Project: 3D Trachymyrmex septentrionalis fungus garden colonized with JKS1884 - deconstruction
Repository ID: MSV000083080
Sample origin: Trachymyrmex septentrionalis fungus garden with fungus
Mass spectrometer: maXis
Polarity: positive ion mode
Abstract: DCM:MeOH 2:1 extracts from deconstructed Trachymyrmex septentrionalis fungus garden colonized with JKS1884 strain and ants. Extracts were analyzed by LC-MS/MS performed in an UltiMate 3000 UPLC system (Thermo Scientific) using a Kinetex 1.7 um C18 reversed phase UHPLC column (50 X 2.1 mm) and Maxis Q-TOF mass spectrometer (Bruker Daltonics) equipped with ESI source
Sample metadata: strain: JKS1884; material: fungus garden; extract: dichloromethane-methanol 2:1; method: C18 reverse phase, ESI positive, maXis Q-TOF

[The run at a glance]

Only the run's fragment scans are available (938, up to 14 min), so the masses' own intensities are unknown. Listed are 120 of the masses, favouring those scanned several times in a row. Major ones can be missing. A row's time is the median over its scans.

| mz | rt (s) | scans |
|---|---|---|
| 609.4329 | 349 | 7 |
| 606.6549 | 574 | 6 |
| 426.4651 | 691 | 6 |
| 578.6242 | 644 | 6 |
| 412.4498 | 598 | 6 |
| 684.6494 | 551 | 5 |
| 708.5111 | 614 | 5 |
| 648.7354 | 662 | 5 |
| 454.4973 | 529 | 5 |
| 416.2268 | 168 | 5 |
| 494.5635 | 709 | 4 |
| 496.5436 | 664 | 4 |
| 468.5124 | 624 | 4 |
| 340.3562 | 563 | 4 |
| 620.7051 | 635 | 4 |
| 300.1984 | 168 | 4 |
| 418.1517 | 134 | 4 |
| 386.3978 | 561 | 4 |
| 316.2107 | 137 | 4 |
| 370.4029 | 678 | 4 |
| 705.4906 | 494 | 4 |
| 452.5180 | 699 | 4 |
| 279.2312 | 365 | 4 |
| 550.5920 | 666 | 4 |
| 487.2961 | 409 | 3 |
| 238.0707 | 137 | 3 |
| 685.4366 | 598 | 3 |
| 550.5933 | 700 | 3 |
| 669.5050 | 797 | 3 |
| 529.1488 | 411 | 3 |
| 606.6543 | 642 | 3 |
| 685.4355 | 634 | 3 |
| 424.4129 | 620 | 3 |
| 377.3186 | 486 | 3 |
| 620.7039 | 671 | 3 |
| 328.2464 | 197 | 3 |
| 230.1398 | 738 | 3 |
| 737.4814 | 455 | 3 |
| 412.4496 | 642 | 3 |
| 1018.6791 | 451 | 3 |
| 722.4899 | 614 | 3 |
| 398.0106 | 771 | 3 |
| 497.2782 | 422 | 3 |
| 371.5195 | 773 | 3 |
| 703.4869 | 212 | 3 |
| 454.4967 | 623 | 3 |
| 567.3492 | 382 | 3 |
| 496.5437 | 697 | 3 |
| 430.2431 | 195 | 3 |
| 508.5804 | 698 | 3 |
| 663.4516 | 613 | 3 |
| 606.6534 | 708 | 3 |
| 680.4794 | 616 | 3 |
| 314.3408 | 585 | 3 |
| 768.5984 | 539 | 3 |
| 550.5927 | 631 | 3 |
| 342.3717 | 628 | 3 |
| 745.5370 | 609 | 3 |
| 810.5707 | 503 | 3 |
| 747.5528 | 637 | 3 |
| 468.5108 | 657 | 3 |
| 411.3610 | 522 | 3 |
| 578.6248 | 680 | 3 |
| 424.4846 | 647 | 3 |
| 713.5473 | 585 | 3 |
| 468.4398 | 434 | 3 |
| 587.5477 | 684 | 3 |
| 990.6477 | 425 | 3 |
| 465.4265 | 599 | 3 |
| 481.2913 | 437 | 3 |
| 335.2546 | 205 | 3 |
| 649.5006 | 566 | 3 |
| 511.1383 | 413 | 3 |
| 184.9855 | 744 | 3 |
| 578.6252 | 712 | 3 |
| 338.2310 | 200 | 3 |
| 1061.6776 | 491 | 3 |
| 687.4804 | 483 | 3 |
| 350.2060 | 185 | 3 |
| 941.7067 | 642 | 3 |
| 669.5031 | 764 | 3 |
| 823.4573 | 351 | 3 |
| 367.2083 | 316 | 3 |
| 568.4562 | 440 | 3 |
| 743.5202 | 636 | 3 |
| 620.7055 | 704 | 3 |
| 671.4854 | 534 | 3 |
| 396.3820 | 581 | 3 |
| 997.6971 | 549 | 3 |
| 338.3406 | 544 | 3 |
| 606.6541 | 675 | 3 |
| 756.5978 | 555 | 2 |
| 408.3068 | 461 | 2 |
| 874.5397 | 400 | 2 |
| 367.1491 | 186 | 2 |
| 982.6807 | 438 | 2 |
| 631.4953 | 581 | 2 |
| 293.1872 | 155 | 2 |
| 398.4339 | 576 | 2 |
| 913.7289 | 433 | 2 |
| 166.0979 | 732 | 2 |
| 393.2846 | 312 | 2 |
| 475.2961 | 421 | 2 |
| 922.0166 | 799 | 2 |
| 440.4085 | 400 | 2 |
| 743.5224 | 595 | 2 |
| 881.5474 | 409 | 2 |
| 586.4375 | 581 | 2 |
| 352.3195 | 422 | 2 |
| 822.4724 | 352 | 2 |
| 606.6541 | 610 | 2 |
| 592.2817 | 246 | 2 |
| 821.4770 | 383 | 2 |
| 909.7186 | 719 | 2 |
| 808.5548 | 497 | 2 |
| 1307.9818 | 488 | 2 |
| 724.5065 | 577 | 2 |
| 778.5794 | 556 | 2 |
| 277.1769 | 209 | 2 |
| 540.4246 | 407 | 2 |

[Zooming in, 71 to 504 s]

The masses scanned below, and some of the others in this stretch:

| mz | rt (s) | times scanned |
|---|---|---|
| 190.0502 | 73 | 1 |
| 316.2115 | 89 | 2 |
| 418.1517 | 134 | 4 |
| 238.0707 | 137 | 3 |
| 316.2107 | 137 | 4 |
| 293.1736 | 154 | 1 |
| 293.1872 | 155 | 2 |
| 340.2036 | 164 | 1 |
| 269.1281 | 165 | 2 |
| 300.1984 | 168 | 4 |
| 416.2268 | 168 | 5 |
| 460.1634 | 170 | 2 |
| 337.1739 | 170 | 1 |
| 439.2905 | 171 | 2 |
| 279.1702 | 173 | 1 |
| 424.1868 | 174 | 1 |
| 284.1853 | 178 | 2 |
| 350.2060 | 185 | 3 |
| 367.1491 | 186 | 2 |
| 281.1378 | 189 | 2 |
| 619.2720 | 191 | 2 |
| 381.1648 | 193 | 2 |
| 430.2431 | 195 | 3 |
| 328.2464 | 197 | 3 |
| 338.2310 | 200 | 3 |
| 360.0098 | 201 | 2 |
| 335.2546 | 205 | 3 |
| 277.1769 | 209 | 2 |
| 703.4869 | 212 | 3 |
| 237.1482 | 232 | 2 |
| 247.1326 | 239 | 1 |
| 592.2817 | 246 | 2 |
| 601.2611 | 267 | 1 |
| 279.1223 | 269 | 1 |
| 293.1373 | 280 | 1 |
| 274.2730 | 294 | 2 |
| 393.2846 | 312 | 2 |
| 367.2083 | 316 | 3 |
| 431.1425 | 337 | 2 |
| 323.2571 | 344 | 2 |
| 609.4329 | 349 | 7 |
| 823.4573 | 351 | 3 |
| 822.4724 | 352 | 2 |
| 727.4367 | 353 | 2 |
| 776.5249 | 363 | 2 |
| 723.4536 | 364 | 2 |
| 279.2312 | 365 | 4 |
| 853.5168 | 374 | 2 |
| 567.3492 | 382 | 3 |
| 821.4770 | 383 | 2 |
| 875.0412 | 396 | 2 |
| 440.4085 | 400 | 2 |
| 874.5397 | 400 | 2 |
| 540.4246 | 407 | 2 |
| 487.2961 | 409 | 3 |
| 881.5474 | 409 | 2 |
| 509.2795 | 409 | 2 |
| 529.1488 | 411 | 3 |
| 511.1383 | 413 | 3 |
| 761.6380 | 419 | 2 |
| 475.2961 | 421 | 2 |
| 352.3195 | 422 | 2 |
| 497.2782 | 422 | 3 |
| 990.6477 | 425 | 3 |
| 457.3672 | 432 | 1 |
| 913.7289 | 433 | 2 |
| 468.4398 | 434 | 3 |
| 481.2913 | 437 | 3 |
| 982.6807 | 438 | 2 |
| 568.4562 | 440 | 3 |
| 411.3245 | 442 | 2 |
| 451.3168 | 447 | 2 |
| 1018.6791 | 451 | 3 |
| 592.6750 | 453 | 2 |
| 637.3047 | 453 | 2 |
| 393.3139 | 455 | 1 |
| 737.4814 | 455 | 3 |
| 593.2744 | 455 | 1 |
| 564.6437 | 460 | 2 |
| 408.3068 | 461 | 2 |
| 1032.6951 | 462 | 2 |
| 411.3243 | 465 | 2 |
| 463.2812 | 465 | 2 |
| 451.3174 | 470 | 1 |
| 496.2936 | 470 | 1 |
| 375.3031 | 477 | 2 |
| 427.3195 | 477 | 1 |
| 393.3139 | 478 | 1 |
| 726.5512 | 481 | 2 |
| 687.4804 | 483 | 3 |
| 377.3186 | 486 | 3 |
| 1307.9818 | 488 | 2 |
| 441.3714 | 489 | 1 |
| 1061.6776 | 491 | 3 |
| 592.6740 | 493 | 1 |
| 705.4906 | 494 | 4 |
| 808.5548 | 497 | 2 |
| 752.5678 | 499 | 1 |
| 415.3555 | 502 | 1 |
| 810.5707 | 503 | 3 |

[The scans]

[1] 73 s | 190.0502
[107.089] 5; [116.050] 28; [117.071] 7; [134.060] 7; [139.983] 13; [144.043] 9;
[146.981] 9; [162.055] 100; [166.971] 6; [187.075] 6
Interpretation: Ion formula probably C10H8NO3+. This spectrum alone may not be enough to confirm it. Estimated probability 0.65.
Ranked candidates for C10H7NO3 [M+H]+: 18% Kynurenic acid, O=C(O)c1cc(=O)c2ccccc2[nH]1; 5% 8-hydroxy-2-quinolinecarboxylic acid, O=C(O)c1ccc2cccc(O)c2n1; 77% something else
Peak assignments: 116.050 C8H6N+ loss of C2H2O3; 134.060 C8H8NO+ loss of C2O2; 162.055 C9H8NO2+ loss of CO

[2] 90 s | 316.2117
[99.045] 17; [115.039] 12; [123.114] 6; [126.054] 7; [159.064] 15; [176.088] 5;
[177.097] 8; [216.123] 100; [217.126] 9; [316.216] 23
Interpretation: Likely formula C16H29NO5 ([M+H]+, ion C16H30NO5+). A better scan would help confirm this. Estimated probability 0.76.
Ranked candidates for C16H29NO5 [M+H]+: 35% COC(=O)CCC(=O)OCCN1C(C)(C)CC(O)CC1(C)C; 11% C=C(CC(=O)OC)OOCCN1C(C)(C)CC(O)CC1(C)C; 54% something else
Peak assignments: 99.045 C5H7O2+; 115.039 C5H7O3+; 216.123 C10H18NO4+; 316.216 precursor

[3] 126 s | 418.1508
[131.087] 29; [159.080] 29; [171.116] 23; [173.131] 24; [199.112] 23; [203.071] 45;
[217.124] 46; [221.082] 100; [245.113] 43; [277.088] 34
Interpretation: No confident formula. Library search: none.

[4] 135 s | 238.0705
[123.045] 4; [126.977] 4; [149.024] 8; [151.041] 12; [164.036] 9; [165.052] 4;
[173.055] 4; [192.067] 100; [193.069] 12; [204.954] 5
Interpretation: Ion formula probably C11H12NO5+. A better scan would help confirm this. Estimated probability 0.82.
Peak assignments: 149.024 C8H5O3+ loss of C3H7NO2; 192.067 C10H10NO3+ loss of CH2O2

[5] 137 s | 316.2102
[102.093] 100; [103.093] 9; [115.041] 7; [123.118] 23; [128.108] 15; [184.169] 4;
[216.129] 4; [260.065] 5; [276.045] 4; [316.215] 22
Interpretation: By mass alone: 123.118 C9H15+. No confident formula. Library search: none.

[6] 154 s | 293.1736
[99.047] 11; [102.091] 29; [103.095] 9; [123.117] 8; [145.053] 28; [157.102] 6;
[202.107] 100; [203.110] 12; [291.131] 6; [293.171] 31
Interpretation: Ion formula probably C17H25O4+. This spectrum alone may not be enough to confirm it. Much of the strong signal is not assigned to this ion.

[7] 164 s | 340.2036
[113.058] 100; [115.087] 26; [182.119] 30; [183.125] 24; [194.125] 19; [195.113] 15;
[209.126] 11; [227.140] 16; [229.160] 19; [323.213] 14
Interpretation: By mass alone: 115.087 C5H11N2O+. No confident formula. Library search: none.

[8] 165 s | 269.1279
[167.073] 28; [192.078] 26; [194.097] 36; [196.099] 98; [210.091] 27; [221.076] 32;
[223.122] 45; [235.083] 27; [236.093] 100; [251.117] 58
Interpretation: Losses from the precursor: C2H5NO2 to 194.097. No confident formula. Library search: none.

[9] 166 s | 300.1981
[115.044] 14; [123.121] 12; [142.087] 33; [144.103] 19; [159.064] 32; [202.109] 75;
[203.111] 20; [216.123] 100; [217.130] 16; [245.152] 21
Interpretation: By mass alone: 144.103 C7H14NO2+, 142.087 C7H12NO2+. No confident formula. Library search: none.

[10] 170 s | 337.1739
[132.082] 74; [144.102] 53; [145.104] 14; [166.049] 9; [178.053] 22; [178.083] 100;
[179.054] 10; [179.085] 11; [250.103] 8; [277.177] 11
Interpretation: Likely formula C17H24N2O5 ([M+H]+, ion C17H25N2O5+). Estimated probability 0.90. Class: Carboxylic acids and derivatives. A better scan would help confirm this.
Ranked candidates for C17H24N2O5 [M+H]+: 31% CC(C)CC(NC(=O)C(Cc1ccccc1)NCC(=O)O)C(=O)O; 69% something else
Peak assignments: 132.082 C9H10N+; 144.102 C7H14NO2+; 166.049 C8H8NO3+

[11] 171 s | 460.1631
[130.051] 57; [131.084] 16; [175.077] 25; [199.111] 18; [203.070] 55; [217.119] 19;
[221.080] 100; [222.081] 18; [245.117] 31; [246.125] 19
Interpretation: Ion formula probably C20H30NO9S+. Estimated probability 0.51.
Peak assignments: 203.070 C12H11O3+; 221.080 C12H13O4+; 245.117 C15H17O3+; 246.125 C15H18O3+•

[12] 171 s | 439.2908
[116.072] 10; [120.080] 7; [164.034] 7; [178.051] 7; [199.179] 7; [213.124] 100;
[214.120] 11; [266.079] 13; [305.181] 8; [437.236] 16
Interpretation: Ion formula probably C22H39N4O5+. Estimated probability 0.67.
Ranked candidates for C22H38N4O5 [M+H]+: 19% CCC(C)C(N)C(=O)NC(CC(C)C)C(=O)N1CCCC1C(=O)N1CCCC1C(=O)O; 4% CCC(C)C(NC(=O)C(N)CC(C)C)C(=O)N1CCCC1C(=O)N1CCCC1C(=O)O (in silico); 3% CCC(C)C(N)C(=O)NC(C(=O)N1CCCC1C(=O)N1CCCC1C(=O)O)C(C)CC (in silico); 3% CC(C)CC(N)C(=O)NC(CC(C)C)C(=O)N1CCCC1C(=O)N1CCCC1C(=O)O (in silico); 71% something else
Peak assignments: 116.072 C5H10NO2+; 164.034 C8H6NO3+; 213.124 C10H17N2O3+; 214.120 C9H16N3O3+; 305.181 C12H25N4O5+

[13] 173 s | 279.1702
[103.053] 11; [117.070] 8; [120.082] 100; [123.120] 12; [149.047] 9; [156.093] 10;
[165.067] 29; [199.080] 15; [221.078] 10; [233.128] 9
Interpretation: Ion formula probably C15H23N2O3+.

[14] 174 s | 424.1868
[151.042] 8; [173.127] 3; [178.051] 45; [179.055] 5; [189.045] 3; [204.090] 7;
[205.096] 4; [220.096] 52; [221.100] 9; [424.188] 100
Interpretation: Likely formula C23H25N3O5 ([M+H]+, ion C23H26N3O5+). Estimated probability 0.78.
Peak assignments: 178.051 C9H8NO3+; 204.090 C11H12N2O2+•; 220.096 C12H14NO3+; 424.188 precursor

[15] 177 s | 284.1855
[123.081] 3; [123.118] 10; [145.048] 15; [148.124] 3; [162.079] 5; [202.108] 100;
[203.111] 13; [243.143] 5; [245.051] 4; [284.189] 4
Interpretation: By mass alone: 123.118 C9H15+. Candidate ion formulas, none certain: C15H26NO4+ 0.35. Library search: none.

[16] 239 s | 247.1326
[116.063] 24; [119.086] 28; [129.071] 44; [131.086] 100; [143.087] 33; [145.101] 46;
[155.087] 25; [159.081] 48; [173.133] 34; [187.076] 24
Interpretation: The ion is C15H19O3+. Estimated probability 1.00.
Peak assignments: 116.063 C9H8+•; 119.086 C9H11+; 129.071 C10H9+; 131.086 C10H11+; 145.101 C11H13+; 159.081 C11H11O+ loss of C4H8O2; 173.133 C13H17+ loss of C2H2O3; 187.076 C12H11O2+ loss of C3H8O

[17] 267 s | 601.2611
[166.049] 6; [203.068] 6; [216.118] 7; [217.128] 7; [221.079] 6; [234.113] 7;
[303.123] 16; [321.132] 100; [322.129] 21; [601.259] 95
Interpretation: The ion is C30H42NaO11+. Estimated probability 0.97. Class: Prenol lipids.
Peak assignments: 203.068 C10H12NaO3+; 221.079 C10H14NaO4+; 303.123 C17H19O5+; 321.132 C15H22NaO6+; 601.259 precursor

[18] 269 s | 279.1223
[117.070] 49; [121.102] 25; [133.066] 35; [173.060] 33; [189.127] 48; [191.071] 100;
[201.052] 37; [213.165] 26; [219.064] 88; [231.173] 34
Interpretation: The ion is C15H19O5+. Estimated probability 0.99.
Peak assignments: 117.070 C9H9+; 121.102 C9H13+; 133.066 C9H9O+; 173.060 C11H9O2+; 189.127 C13H17O+ loss of C2H2O4; 191.071 C11H11O3+ loss of C4H8O2; 219.064 C12H11O4+ loss of C3H8O

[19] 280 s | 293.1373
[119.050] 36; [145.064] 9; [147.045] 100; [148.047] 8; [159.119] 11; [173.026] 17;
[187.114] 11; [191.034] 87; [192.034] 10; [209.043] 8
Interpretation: Likely formula C16H20O5 ([M+H]+, ion C16H21O5+). Estimated probability 0.94.
Peak assignments: 119.050 C8H7O+; 145.064 C10H9O+; 147.045 C9H7O2+; 191.034 C10H7O4+

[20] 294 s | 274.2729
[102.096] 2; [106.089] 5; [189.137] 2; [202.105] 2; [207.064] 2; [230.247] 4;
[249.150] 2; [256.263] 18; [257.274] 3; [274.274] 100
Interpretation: The ion is C16H36NO2+. Estimated probability 0.93.
Ranked candidates: 26% Palmitic acid, CCCCCCCCCCCCCCCC(=O)O as [M+NH4]+; 6% Lauryldiethanolamine, CCCCCCCCCCCCN(CCO)CCO as [M+H]+; 68% something else
Peak assignments: 230.247 C14H32NO+ loss of C2H4O; 256.263 C16H34NO+ loss of H2O; 274.274 precursor

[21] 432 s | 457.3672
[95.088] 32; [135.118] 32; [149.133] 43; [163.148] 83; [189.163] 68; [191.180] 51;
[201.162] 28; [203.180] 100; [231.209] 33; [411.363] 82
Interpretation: Likely formula C30H48O3 ([M+H]+, ion C30H49O3+). Estimated probability 0.95. Class: Prenol lipids.
Peak assignments: 149.133 C11H17+; 163.148 C12H19+; 189.163 C14H21+; 191.180 C14H23+; 203.180 C15H23+; 411.363 C29H47O+ loss of CH2O2

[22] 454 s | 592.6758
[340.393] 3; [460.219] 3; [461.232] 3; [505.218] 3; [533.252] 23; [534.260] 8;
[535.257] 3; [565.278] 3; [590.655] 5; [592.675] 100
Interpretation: Ion formula probably C41H86N+. A better scan would help confirm this.

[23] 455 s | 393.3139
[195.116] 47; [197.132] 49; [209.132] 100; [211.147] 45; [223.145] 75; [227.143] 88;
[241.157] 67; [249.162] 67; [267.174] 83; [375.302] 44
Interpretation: Ion formula probably C28H41O+. A better scan would help confirm this.

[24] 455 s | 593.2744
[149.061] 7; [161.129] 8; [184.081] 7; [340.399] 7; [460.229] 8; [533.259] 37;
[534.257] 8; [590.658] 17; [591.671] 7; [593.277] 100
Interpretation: No confident formula. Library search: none.

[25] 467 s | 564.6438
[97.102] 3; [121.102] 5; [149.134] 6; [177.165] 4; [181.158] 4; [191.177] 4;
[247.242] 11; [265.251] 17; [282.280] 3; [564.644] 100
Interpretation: By mass alone: 121.102 C9H13+, 97.102 C7H13+. No confident formula. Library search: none.

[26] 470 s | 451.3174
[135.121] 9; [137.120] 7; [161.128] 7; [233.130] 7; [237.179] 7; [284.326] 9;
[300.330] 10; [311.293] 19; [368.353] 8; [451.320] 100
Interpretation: The ion is C28H44NaO3+. Another ion of the same compound would help confirm this.

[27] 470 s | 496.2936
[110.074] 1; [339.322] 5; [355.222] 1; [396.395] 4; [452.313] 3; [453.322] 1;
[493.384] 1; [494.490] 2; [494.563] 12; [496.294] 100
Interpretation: Ion formula probably C28H44NNaO3P+. Another ion of the same compound would help confirm this.

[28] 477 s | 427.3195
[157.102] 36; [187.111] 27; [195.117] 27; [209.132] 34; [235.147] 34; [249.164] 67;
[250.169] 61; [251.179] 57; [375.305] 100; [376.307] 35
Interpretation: Ion formula probably C28H43O3+. Estimated probability 0.80.
Peak assignments: 157.102 C12H13+; 187.111 C13H15O+; 195.117 C15H15+; 209.132 C16H17+; 251.179 C19H23+

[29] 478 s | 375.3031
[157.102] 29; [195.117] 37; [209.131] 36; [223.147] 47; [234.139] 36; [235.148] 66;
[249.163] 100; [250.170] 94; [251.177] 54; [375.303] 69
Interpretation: Ion formula probably C28H39+. Another ion of the same compound would help confirm this.

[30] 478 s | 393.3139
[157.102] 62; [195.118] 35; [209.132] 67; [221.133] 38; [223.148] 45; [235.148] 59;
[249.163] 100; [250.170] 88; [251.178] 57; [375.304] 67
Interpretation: Ion formula probably C28H41O+. Estimated probability 0.86.
Peak assignments: 157.102 C12H13+; 209.132 C16H17+; 221.133 C17H17+; 223.148 C17H19+; 235.148 C18H19+; 375.304 C28H39+ loss of H2O

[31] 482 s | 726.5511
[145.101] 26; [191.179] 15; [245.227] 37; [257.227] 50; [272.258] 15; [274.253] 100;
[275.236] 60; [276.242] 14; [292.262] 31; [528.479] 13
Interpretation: Likely formula C41H75NO9 ([M+H]+, ion C41H76NO9+). Estimated probability 0.95. Class: Sphingolipids.
Peak assignments: 145.101 C11H13+; 191.179 C14H23+; 245.227 C18H29+; 257.227 C19H29+; 272.258 C16H34NO2+; 274.253 C19H32N+; 275.236 C19H31O+; 528.479 C35H62NO2+

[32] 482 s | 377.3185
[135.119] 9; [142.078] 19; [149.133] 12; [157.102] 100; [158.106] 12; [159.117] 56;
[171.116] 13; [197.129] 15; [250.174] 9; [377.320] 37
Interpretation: Ion formula probably C28H41+. Estimated probability 0.75.
Peak assignments: 142.078 C11H10+•; 149.133 C11H17+; 157.102 C12H13+; 159.117 C12H15+; 171.116 C13H15+; 377.320 precursor

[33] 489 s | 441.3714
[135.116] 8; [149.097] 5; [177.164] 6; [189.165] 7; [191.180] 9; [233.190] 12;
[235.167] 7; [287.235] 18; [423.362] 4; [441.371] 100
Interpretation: Losses from the precursor: H2O to 423.362. By mass alone: 149.097 C10H13O+. No confident formula. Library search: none.

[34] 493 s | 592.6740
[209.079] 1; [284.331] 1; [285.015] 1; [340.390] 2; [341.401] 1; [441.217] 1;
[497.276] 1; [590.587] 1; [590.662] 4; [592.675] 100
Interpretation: The ion is C41H86N+. A better scan would help confirm this.

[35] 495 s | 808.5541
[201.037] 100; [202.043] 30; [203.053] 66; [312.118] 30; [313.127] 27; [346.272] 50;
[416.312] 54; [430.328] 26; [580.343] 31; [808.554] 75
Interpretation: A weak lead: HexCer 37:3;O5, C43H79NO11, [M+Na]+. Estimated probability 0.78.
Peak assignments: 201.037 C6H10NaO6+; 203.053 C6H12NaO6+; 346.272 C20H37NNaO2+; 416.312 C24H43NNaO3+; 430.328 C25H45NNaO3+

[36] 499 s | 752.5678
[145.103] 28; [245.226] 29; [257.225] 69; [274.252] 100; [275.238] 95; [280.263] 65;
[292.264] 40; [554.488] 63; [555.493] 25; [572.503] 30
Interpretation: Probably HexCer 37:4;O3, C43H77NO9, as [M+H]+. Estimated probability 0.78.
Peak assignments: 245.226 C18H29+; 274.252 C19H32N+; 275.238 C19H31O+; 280.263 C18H34NO+; 292.264 C19H34NO+; 554.488 C41H62+•; 572.503 C37H66NO3+

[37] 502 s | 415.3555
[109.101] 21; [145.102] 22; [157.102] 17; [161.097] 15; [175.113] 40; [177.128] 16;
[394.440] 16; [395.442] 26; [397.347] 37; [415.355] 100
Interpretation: Likely formula C28H46O2 ([M+H]+, ion C28H47O2+). Estimated probability 0.93.
Ranked candidates for C28H46O2 [M+H]+: 20% CC(C)C(C)CCC(C)C1CCC2C3C(C=O)=C4CC(O)CCC4(C)C3CCC12C; 5% CC(CCCC(C)(C)C)C1CCC2C3C(=O)C=C4CC(O)CCC4(C)C3CCC12C; 3% 7-Ketocampesterol, CC(C)C(C)CCC(C)C1CCC2C3C(=O)C=C4CC(O)CCC4(C)C3CCC12C; 72% something else
Peak assignments: 109.101 C8H13+; 145.102 C11H13+; 157.102 C12H13+; 161.097 C11H13O+; 175.113 C12H15O+; 177.128 C12H17O+; 397.347 C28H45O+ loss of H2O; 415.355 precursor

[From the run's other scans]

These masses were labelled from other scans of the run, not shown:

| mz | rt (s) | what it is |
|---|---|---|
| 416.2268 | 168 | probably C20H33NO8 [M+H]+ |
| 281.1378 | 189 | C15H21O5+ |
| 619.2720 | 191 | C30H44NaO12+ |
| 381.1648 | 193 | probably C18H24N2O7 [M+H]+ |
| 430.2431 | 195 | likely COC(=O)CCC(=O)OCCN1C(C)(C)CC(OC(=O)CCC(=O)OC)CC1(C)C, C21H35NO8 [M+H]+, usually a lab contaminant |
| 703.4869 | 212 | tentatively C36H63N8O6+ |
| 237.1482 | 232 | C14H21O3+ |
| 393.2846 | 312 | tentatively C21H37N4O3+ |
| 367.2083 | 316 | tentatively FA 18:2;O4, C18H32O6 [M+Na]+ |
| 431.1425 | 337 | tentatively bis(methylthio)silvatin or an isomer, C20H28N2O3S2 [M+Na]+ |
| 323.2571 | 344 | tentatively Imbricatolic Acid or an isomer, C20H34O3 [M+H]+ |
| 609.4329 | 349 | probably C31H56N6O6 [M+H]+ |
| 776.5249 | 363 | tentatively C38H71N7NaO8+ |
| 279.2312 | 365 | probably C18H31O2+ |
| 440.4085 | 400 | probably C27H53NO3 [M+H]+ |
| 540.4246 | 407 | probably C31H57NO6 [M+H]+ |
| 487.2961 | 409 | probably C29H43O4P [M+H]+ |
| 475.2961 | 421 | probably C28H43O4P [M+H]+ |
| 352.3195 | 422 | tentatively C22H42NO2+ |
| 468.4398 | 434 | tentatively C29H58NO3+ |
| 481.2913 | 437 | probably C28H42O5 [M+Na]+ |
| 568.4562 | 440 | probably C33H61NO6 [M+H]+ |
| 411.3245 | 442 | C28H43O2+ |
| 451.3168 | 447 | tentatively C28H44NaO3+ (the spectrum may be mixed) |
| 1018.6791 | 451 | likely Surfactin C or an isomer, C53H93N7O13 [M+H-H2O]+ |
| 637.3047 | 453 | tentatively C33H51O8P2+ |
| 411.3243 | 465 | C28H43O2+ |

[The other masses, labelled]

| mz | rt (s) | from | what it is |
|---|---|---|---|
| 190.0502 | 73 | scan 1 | tentatively C10H8NO3+ |
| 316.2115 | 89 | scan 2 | probably C16H29NO5 [M+H]+ |
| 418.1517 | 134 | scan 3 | unassigned |
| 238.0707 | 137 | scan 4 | tentatively C11H12NO5+ |
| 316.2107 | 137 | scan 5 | unassigned |
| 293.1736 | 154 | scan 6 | tentatively C17H25O4+ (the spectrum may be mixed) |
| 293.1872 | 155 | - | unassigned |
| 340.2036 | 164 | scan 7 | unassigned |
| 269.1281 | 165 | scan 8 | unassigned |
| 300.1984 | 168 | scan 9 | unassigned |
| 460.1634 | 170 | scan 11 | tentatively C20H30NO9S+ |
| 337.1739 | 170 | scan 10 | probably C17H24N2O5 [M+H]+ |
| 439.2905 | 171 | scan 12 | tentatively C22H39N4O5+ |
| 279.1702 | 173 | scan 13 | tentatively C15H23N2O3+ |
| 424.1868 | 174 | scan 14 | probably C23H25N3O5 [M+H]+ |
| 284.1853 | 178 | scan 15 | unassigned |
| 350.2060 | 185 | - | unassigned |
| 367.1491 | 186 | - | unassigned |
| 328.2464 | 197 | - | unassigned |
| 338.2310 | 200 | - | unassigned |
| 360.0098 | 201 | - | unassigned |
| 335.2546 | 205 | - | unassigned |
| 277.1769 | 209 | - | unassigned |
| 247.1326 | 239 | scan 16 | C15H19O3+ |
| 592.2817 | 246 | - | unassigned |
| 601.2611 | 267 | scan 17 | C30H42NaO11+ |
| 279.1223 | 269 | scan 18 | C15H19O5+ |
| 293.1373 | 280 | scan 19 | probably C16H20O5 [M+H]+ |
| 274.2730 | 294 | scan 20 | C16H36NO2+ |
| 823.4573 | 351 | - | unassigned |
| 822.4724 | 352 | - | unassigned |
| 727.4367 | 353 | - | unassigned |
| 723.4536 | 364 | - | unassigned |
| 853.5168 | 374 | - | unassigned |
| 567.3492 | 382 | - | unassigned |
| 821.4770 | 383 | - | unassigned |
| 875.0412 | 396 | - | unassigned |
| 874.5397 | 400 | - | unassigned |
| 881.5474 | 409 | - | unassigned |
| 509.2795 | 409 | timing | probably [M+Na]+ of the molecule that gives 487.2961 (C29H43O4P) |
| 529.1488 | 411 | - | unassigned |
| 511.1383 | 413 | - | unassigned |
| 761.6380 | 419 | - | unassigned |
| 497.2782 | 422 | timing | probably [M+Na]+ of the molecule that gives 475.2961 (C28H43O4P) |
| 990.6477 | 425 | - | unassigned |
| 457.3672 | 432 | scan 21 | probably C30H48O3 [M+H]+ |
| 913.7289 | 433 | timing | probably [2M+H]+ of the molecule that gives 457.3672 (C30H48O3) |
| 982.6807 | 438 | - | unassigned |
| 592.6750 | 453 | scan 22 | tentatively C41H86N+ |
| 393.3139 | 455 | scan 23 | tentatively C28H41O+ |
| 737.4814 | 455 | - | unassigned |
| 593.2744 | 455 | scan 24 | unassigned |
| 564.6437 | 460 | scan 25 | unassigned |
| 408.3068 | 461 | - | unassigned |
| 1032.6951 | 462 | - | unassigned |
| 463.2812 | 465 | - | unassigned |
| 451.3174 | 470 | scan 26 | probably C28H44NaO3+ |
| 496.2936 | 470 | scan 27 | tentatively C28H44NNaO3P+ |
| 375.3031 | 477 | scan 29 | tentatively C28H39+ |
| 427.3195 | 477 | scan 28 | tentatively C28H43O3+ |
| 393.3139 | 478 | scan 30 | tentatively C28H41O+ |
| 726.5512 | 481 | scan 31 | probably C41H75NO9 [M+H]+ |
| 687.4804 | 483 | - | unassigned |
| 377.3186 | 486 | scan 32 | tentatively C28H41+ |
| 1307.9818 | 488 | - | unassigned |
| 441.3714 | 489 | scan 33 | unassigned |
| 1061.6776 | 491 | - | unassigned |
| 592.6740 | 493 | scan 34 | probably C41H86N+ |
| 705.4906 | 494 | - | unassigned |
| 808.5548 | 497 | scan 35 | tentatively HexCer 37:3;O5, C43H79NO11 [M+Na]+ |
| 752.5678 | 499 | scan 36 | likely HexCer 37:4;O3, C43H77NO9 [M+H]+ |
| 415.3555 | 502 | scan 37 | probably C28H46O2 [M+H]+ |
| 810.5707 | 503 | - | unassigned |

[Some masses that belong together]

- At 409 s, 2 masses probably come from one molecule, C29H43O4P: 487.2961 [M+H]+ and 509.2795 [M+Na]+.
- At 421 s, 2 masses probably come from one molecule, C28H43O4P: 475.2961 [M+H]+ and 497.2782 [M+Na]+.
- At 432 s, 2 masses probably come from one molecule, C30H48O3: 457.3672 [M+H]+ and 913.7289 [2M+H]+.